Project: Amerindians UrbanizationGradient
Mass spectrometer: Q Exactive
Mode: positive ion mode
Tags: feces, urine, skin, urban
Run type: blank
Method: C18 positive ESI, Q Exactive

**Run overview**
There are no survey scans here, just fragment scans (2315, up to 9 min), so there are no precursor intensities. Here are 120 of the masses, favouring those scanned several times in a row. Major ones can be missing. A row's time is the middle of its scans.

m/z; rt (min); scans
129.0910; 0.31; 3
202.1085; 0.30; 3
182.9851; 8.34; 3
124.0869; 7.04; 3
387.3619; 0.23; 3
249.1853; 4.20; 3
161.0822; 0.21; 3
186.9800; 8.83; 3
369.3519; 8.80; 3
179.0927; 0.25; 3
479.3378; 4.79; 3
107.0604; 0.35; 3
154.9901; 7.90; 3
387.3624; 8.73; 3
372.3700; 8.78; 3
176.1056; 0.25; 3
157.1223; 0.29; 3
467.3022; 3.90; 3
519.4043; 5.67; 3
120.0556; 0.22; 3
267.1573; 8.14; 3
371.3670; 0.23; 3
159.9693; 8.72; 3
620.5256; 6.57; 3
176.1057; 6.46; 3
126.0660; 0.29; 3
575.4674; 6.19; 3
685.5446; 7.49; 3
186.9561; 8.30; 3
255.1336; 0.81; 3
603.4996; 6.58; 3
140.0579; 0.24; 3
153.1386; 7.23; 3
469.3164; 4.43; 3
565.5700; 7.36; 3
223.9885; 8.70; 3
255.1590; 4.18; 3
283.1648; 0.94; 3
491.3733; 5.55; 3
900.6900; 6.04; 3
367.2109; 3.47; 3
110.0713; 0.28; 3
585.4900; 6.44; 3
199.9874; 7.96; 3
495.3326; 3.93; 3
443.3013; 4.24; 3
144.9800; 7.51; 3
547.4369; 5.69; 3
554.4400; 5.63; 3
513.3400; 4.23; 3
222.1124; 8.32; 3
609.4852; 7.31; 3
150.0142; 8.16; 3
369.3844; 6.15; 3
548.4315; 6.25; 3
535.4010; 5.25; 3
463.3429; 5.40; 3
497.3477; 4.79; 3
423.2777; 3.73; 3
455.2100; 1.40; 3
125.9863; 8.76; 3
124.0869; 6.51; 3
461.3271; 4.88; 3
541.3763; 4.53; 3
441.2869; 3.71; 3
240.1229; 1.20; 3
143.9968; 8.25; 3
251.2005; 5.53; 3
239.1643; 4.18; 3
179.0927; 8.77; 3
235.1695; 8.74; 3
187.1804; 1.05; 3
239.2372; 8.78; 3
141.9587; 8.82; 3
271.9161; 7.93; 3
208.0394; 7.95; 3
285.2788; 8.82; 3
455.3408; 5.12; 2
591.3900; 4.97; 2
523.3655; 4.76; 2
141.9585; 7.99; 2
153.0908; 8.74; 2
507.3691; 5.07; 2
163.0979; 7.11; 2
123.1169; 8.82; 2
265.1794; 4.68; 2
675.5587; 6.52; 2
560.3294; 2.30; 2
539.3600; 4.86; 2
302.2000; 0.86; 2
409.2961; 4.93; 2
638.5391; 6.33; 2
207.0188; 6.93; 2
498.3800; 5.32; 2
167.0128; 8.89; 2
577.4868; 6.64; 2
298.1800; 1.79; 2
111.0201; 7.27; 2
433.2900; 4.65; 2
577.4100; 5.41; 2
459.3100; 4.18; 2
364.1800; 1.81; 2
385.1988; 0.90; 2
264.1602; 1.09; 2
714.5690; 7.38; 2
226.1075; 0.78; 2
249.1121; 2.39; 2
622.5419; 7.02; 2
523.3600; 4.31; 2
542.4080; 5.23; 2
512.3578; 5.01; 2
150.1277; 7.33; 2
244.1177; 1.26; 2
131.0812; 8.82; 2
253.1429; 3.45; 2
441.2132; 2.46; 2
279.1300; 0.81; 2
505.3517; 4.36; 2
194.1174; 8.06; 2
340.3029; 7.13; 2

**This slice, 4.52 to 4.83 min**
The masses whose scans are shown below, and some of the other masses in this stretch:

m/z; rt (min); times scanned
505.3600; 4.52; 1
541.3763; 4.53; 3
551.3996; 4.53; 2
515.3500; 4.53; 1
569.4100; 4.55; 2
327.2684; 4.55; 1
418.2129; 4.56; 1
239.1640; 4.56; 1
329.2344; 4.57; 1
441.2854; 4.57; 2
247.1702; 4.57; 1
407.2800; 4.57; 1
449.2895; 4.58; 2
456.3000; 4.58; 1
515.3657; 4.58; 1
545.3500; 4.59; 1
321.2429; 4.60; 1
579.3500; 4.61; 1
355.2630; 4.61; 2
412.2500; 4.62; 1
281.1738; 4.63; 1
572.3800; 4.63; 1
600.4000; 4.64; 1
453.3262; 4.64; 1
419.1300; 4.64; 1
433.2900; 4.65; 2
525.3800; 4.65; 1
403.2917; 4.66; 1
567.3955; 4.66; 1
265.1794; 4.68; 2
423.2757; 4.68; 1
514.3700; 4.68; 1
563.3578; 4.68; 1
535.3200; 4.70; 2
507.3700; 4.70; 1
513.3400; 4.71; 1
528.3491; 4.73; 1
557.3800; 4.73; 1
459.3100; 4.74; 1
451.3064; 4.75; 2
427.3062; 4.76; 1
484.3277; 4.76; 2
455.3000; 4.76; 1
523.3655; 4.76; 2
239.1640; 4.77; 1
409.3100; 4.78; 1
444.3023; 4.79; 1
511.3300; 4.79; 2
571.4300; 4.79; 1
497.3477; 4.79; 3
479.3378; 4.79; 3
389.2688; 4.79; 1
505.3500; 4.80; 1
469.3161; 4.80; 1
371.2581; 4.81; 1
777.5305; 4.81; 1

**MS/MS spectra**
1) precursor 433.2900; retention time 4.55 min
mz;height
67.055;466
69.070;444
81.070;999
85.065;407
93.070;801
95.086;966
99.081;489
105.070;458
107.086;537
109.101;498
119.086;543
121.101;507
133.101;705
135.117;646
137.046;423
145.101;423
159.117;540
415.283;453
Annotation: The ion is best explained as C24H42NaO5+.
Peak formulas, by exact mass:
415.283 C24H40NaO4+ (H2O lost)
159.117 C12H15+
145.101 C11H13+
135.117 C10H15+
119.086 C9H11+
109.101 C8H13+
107.086 C8H11+
105.070 C8H9+
99.081 C6H11O+
95.086 C7H11+
93.070 C7H9+
85.065 C5H9O+
81.070 C6H9+
69.070 C5H9+
67.055 C5H7+

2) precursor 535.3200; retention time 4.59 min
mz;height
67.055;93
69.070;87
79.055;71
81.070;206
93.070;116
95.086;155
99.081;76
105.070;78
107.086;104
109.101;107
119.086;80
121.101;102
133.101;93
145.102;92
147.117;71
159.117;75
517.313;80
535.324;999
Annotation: Small ions: 159.117 C12H15+, 147.117 C11H15+, 145.102 C11H13+, 119.086 C9H11+, 109.101 C8H13+, 107.086 C8H11+, 105.070 C8H9+, 95.086 C7H11+, 93.070 C7H9+, 81.070 C6H9+, 79.055 C6H7+, 69.070 C5H9+, 67.055 C5H7+. Formula candidates: C29H47N2O5S+ 0.43; C37H43O3+ 0.42; C25H47N2O10+ 0.11.

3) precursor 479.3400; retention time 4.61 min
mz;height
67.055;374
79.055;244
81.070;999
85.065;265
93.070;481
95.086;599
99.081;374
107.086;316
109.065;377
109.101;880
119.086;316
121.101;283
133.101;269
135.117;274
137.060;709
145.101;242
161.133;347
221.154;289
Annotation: C28H47O6+; most likely C28H46O6 as [M+H]+. No structure assigned.
Peak formulas, by exact mass:
221.154 C14H21O2+
161.133 C12H17+
145.101 C11H13+
137.060 C8H9O2+
135.117 C10H15+
119.086 C9H11+
109.101 C8H13+
109.065 C7H9O+
107.086 C8H11+
99.081 C6H11O+
95.086 C7H11+
93.070 C7H9+
85.065 C5H9O+
81.070 C6H9+
79.055 C6H7+
67.055 C5H7+

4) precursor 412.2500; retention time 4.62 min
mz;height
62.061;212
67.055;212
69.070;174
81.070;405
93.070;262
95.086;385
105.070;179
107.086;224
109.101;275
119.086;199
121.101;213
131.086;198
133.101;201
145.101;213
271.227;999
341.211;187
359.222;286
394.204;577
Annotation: Small ions: 145.101 C11H13+, 131.086 C10H11+, 119.086 C9H11+, 109.101 C8H13+, 107.086 C8H11+, 105.070 C8H9+, 95.086 C7H11+, 93.070 C7H9+, 81.070 C6H9+, 69.070 C5H9+, 67.055 C5H7+, 62.061 C2H8NO+.

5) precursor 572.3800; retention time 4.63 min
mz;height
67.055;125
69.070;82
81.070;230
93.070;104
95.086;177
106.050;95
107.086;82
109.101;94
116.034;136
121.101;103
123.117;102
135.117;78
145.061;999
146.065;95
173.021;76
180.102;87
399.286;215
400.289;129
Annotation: Small ions: 135.117 C10H15+, 123.117 C9H15+, 116.034 C4H6NO3+, 109.101 C8H13+, 107.086 C8H11+, 106.050 C3H8NO3+, 95.086 C7H11+, 93.070 C7H9+, 81.070 C6H9+, 69.070 C5H9+, 67.055 C5H7+.

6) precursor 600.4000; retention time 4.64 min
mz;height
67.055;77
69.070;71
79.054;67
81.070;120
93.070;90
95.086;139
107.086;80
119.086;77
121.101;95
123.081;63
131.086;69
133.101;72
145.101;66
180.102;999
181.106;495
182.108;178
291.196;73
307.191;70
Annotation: Small ions: 145.101 C11H13+, 131.086 C10H11+, 119.086 C9H11+, 107.086 C8H11+, 95.086 C7H11+, 93.070 C7H9+, 81.070 C6H9+, 79.054 C6H7+, 69.070 C5H9+, 67.055 C5H7+.

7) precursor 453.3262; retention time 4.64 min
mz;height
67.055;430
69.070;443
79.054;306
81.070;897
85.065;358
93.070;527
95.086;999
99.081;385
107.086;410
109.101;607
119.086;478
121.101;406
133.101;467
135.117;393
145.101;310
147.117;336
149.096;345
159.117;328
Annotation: Small ions: 159.117 C12H15+, 147.117 C11H15+, 145.101 C11H13+, 135.117 C10H15+, 119.086 C9H11+, 109.101 C8H13+, 107.086 C8H11+, 95.086 C7H11+, 93.070 C7H9+, 81.070 C6H9+, 79.054 C6H7+, 69.070 C5H9+, 67.055 C5H7+. Formula candidates: C24H45N4O2S+ 0.31.

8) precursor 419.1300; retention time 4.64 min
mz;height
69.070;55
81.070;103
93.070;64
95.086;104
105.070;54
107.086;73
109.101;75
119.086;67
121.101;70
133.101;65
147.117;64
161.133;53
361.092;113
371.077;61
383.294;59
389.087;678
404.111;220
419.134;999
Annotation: Small ions: 161.133 C12H17+, 147.117 C11H15+, 119.086 C9H11+, 109.101 C8H13+, 107.086 C8H11+, 105.070 C8H9+, 95.086 C7H11+, 93.070 C7H9+, 81.070 C6H9+, 69.070 C5H9+. Formula candidates: C19H24NaO9+ 0.13.

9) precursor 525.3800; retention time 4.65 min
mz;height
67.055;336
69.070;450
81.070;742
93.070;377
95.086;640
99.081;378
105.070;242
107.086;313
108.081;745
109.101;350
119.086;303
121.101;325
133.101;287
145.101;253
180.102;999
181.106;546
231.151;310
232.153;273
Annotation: Ion formula probably C30H53O7+.
Peak formulas, by exact mass:
145.101 C11H13+
119.086 C9H11+
109.101 C8H13+
107.086 C8H11+
105.070 C8H9+
99.081 C6H11O+
95.086 C7H11+
93.070 C7H9+
81.070 C6H9+
69.070 C5H9+
67.055 C5H7+
Possible structures for C30H52O7 [M+H]+ (probability):
Cubensic acid, CCC(C)CC(C=C(C)C(O)C(C)C=CC(O)C(C)C=CC(O)C(C)C=C(C)C(O)C(C)C(=O)O)CO: 0.10
not listed: 0.90

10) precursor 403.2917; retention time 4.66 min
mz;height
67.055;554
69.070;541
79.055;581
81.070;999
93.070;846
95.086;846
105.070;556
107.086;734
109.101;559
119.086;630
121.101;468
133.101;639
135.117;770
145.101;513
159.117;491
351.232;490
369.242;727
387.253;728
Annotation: Small ions: 159.117 C12H15+, 145.101 C11H13+, 135.117 C10H15+, 119.086 C9H11+, 109.101 C8H13+, 107.086 C8H11+, 105.070 C8H9+, 95.086 C7H11+, 93.070 C7H9+, 81.070 C6H9+, 79.055 C6H7+, 69.070 C5H9+, 67.055 C5H7+. Formula candidates: C19H39N4O5+ 0.12.

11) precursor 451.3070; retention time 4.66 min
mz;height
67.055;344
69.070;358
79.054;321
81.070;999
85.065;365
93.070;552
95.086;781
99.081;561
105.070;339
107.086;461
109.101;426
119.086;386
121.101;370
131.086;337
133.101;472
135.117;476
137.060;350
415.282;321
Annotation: C26H43O6+; most likely C26H42O6 as [M+H]+. No structure assigned.
Peak formulas, by exact mass:
137.060 C8H9O2+
135.117 C10H15+
131.086 C10H11+
119.086 C9H11+
109.101 C8H13+
107.086 C8H11+
105.070 C8H9+
99.081 C6H11O+
95.086 C7H11+
93.070 C7H9+
85.065 C5H9O+
81.070 C6H9+
79.054 C6H7+
69.070 C5H9+
67.055 C5H7+

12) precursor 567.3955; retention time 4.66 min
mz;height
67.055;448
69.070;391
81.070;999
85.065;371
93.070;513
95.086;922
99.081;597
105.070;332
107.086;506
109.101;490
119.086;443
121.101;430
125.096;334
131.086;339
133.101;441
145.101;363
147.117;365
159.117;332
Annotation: Small ions: 159.117 C12H15+, 147.117 C11H15+, 145.101 C11H13+, 131.086 C10H11+, 119.086 C9H11+, 109.101 C8H13+, 107.086 C8H11+, 105.070 C8H9+, 95.086 C7H11+, 93.070 C7H9+, 81.070 C6H9+, 69.070 C5H9+, 67.055 C5H7+.

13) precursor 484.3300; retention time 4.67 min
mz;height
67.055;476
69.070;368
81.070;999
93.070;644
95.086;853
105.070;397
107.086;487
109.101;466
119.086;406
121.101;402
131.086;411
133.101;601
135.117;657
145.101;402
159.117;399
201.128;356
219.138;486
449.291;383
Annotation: Small ions: 159.117 C12H15+, 145.101 C11H13+, 135.117 C10H15+, 131.086 C10H11+, 119.086 C9H11+, 109.101 C8H13+, 107.086 C8H11+, 105.070 C8H9+, 95.086 C7H11+, 93.070 C7H9+, 81.070 C6H9+, 69.070 C5H9+, 67.055 C5H7+. Formula candidates: C26H46NO7+ 0.12.

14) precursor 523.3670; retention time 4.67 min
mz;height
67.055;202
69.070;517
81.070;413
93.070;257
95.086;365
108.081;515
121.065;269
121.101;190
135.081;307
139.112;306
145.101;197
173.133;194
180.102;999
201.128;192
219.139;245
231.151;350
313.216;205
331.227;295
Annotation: Small ions: 173.133 C13H17+, 145.101 C11H13+, 108.081 C7H10N+, 95.086 C7H11+, 93.070 C7H9+, 81.070 C6H9+, 69.070 C5H9+, 67.055 C5H7+.

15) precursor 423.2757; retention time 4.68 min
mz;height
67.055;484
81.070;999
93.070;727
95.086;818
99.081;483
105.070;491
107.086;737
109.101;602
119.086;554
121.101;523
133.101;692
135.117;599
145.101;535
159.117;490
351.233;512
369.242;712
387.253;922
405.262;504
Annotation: Composition C24H39O6+; not identified further.
Peak formulas, by exact mass:
405.262 C24H37O5+ (H2O lost)
387.253 C24H35O4+ (2 H2O lost)
369.242 C24H33O3+ (3 H2O lost)
351.233 C24H31O2+
159.117 C12H15+
145.101 C11H13+
135.117 C10H15+
119.086 C9H11+
109.101 C8H13+
107.086 C8H11+
105.070 C8H9+
99.081 C6H11O+
95.086 C7H11+
93.070 C7H9+
81.070 C6H9+
67.055 C5H7+

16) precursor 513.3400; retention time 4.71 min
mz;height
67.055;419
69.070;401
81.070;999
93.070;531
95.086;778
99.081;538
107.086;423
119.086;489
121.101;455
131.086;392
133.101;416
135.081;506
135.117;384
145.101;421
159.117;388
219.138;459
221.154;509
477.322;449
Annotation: Mass differences fit 2 H2O to 477.322. Formula candidates: C28H49O8+ 0.54. If right, neutral C28H48O8, [M+H]+. Assuming C28H49O8+: assigned ions: 477.322 C28H45O6+, 221.154 C14H21O2+, 219.138 C14H19O2+, 159.117 C12H15+, 145.101 C11H13+, 135.117 C10H15+, 135.081 C9H11O+, 131.086 C10H11+, 119.086 C9H11+, 107.086 C8H11+, 99.081 C6H11O+, 95.086 C7H11+, 93.070 C7H9+, 81.070 C6H9+, 69.070 C5H9+, 67.055 C5H7+. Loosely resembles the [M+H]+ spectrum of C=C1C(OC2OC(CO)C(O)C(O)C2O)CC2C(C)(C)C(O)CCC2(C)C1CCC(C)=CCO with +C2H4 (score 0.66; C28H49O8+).

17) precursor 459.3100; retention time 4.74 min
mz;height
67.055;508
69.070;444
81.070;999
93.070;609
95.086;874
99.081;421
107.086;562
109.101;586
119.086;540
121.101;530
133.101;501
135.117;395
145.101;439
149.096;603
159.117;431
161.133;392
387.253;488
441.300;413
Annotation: Composition C28H43O5+; not identified further.
Peak formulas, by exact mass:
441.300 C28H41O4+ (H2O lost)
387.253 C24H35O4+ (C4H8O lost)
161.133 C12H17+
159.117 C12H15+
149.096 C10H13O+
145.101 C11H13+
135.117 C10H15+
119.086 C9H11+
109.101 C8H13+
107.086 C8H11+
99.081 C6H11O+
95.086 C7H11+
93.070 C7H9+
81.070 C6H9+
69.070 C5H9+
67.055 C5H7+

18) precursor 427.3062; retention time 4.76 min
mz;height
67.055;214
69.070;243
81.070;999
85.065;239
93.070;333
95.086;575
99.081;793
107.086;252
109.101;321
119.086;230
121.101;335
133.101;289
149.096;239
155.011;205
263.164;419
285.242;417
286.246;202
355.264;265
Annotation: Small ions: 119.086 C9H11+, 109.101 C8H13+, 107.086 C8H11+, 95.086 C7H11+, 93.070 C7H9+, 81.070 C6H9+, 69.070 C5H9+, 67.055 C5H7+.

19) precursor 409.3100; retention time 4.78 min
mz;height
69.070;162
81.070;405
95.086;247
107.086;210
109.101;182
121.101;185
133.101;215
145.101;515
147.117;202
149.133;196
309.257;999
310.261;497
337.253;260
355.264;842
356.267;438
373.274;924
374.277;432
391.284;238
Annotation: Small ions: 149.133 C11H17+, 147.117 C11H15+, 145.101 C11H13+, 109.101 C8H13+, 107.086 C8H11+, 95.086 C7H11+, 81.070 C6H9+, 69.070 C5H9+.

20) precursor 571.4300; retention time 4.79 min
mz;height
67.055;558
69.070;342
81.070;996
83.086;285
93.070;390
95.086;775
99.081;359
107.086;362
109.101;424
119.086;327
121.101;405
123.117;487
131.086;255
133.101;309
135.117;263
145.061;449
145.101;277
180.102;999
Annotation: Small ions: 145.101 C11H13+, 145.061 C5H9N2O3+, 135.117 C10H15+, 131.086 C10H11+, 123.117 C9H15+, 119.086 C9H11+, 109.101 C8H13+, 107.086 C8H11+, 95.086 C7H11+, 93.070 C7H9+, 83.086 C6H11+, 81.070 C6H9+, 69.070 C5H9+, 67.055 C5H7+. Formula candidates: C31H59N2O7+ 0.15.

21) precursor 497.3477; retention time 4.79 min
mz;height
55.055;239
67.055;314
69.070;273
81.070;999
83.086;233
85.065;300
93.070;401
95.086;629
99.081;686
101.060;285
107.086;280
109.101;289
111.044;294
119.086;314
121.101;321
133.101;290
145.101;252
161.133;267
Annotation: Ion formula probably C28H49O7+. This ion alone may not settle the call.
Peak formulas, by exact mass:
161.133 C12H17+
145.101 C11H13+
119.086 C9H11+
111.044 C6H7O2+
109.101 C8H13+
107.086 C8H11+
101.060 C5H9O2+
99.081 C6H11O+
95.086 C7H11+
93.070 C7H9+
85.065 C5H9O+
83.086 C6H11+
81.070 C6H9+
69.070 C5H9+
67.055 C5H7+
55.055 C4H7+

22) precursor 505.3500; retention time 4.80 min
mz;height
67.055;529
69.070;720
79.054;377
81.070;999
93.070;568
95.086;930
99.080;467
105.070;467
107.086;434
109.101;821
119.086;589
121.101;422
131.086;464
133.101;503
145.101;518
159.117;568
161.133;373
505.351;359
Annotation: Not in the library, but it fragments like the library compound (CC(C(O)C=CC(C)(C)O)C1CCC2(C)C3C(=O)C=C4C(CCC(O)C4(C)C)C3(C)CCC12C) offset by +31.9898 = +O2. Formula C30H48O6, [M+H]+. Most simply two more oxygens, position undetermined. Treat the relationship as a lead only.
Peak formulas, by exact mass:
505.351 C30H49O6+ precursor
161.133 C12H17+
159.117 C12H15+
145.101 C11H13+
131.086 C10H11+
119.086 C9H11+
109.101 C8H13+
107.086 C8H11+
105.070 C8H9+
95.086 C7H11+
93.070 C7H9+
81.070 C6H9+
79.054 C6H7+
69.070 C5H9+
67.055 C5H7+

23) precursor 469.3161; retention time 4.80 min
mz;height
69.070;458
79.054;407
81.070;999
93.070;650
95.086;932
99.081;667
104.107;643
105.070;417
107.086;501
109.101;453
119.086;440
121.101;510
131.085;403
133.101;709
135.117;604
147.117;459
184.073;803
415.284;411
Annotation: Mass differences fit 3 H2O to 415.284. Small ions: 147.117 C11H15+, 135.117 C10H15+, 131.085 C10H11+, 119.086 C9H11+, 109.101 C8H13+, 107.086 C8H11+, 105.070 C8H9+, 104.107 C5H14NO+, 95.086 C7H11+, 93.070 C7H9+, 81.070 C6H9+, 79.054 C6H7+, 69.070 C5H9+. Commonly read as 104.107 (choline), though other structures fit.

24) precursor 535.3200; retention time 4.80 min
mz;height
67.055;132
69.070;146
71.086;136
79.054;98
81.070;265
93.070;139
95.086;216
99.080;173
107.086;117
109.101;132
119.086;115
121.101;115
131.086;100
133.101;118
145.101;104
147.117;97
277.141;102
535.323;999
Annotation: Ion formula probably C28H48NaO8+. This ion alone may not settle the call.
Peak formulas, by exact mass:
535.323 C28H48NaO8+ precursor
277.141 C14H22NaO4+
147.117 C11H15+
145.101 C11H13+
131.086 C10H11+
119.086 C9H11+
109.101 C8H13+
107.086 C8H11+
99.080 C6H11O+
95.086 C7H11+
93.070 C7H9+
81.070 C6H9+
79.054 C6H7+
71.086 C5H11+
69.070 C5H9+
67.055 C5H7+

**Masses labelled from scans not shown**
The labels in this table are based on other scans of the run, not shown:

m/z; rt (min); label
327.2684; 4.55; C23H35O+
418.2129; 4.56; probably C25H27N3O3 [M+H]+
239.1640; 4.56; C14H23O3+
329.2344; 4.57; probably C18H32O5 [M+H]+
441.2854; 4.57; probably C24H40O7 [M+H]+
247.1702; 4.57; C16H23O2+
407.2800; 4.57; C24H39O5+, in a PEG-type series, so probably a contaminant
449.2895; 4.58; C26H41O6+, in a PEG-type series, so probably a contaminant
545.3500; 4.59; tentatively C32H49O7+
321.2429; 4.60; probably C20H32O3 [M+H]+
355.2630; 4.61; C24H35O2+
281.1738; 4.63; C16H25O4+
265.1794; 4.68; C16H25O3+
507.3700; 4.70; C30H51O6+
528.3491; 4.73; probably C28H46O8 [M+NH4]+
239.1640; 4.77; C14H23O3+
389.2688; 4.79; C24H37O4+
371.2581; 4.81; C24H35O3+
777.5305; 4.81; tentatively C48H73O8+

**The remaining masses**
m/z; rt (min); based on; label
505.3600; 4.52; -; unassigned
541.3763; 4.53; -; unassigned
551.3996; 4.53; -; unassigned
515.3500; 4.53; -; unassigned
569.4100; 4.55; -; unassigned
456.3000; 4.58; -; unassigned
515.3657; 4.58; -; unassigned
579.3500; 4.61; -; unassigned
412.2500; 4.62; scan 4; unassigned
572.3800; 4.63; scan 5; unassigned
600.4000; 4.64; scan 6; unassigned
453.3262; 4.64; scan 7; unassigned
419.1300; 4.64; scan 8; unassigned
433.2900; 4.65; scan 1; C24H42NaO5+
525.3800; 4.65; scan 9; tentatively C30H53O7+
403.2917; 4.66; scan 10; unassigned
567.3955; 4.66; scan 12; unassigned
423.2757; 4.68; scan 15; C24H39O6+
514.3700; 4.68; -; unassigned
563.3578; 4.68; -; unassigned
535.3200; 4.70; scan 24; tentatively C28H48NaO8+
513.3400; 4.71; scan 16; unassigned
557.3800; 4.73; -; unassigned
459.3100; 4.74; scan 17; C28H43O5+
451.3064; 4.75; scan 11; probably C26H42O6 [M+H]+, in a PEG-type series, so probably a contaminant
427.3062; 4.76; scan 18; unassigned
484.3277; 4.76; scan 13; unassigned
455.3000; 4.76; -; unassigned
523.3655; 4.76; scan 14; unassigned
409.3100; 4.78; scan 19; unassigned
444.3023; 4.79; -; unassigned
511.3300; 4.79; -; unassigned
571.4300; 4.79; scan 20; unassigned
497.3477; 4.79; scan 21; tentatively C28H49O7+
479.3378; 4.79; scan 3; probably C28H46O6 [M+H]+
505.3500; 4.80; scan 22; probably C30H48O6 [M+H]+
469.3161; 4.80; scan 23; unassigned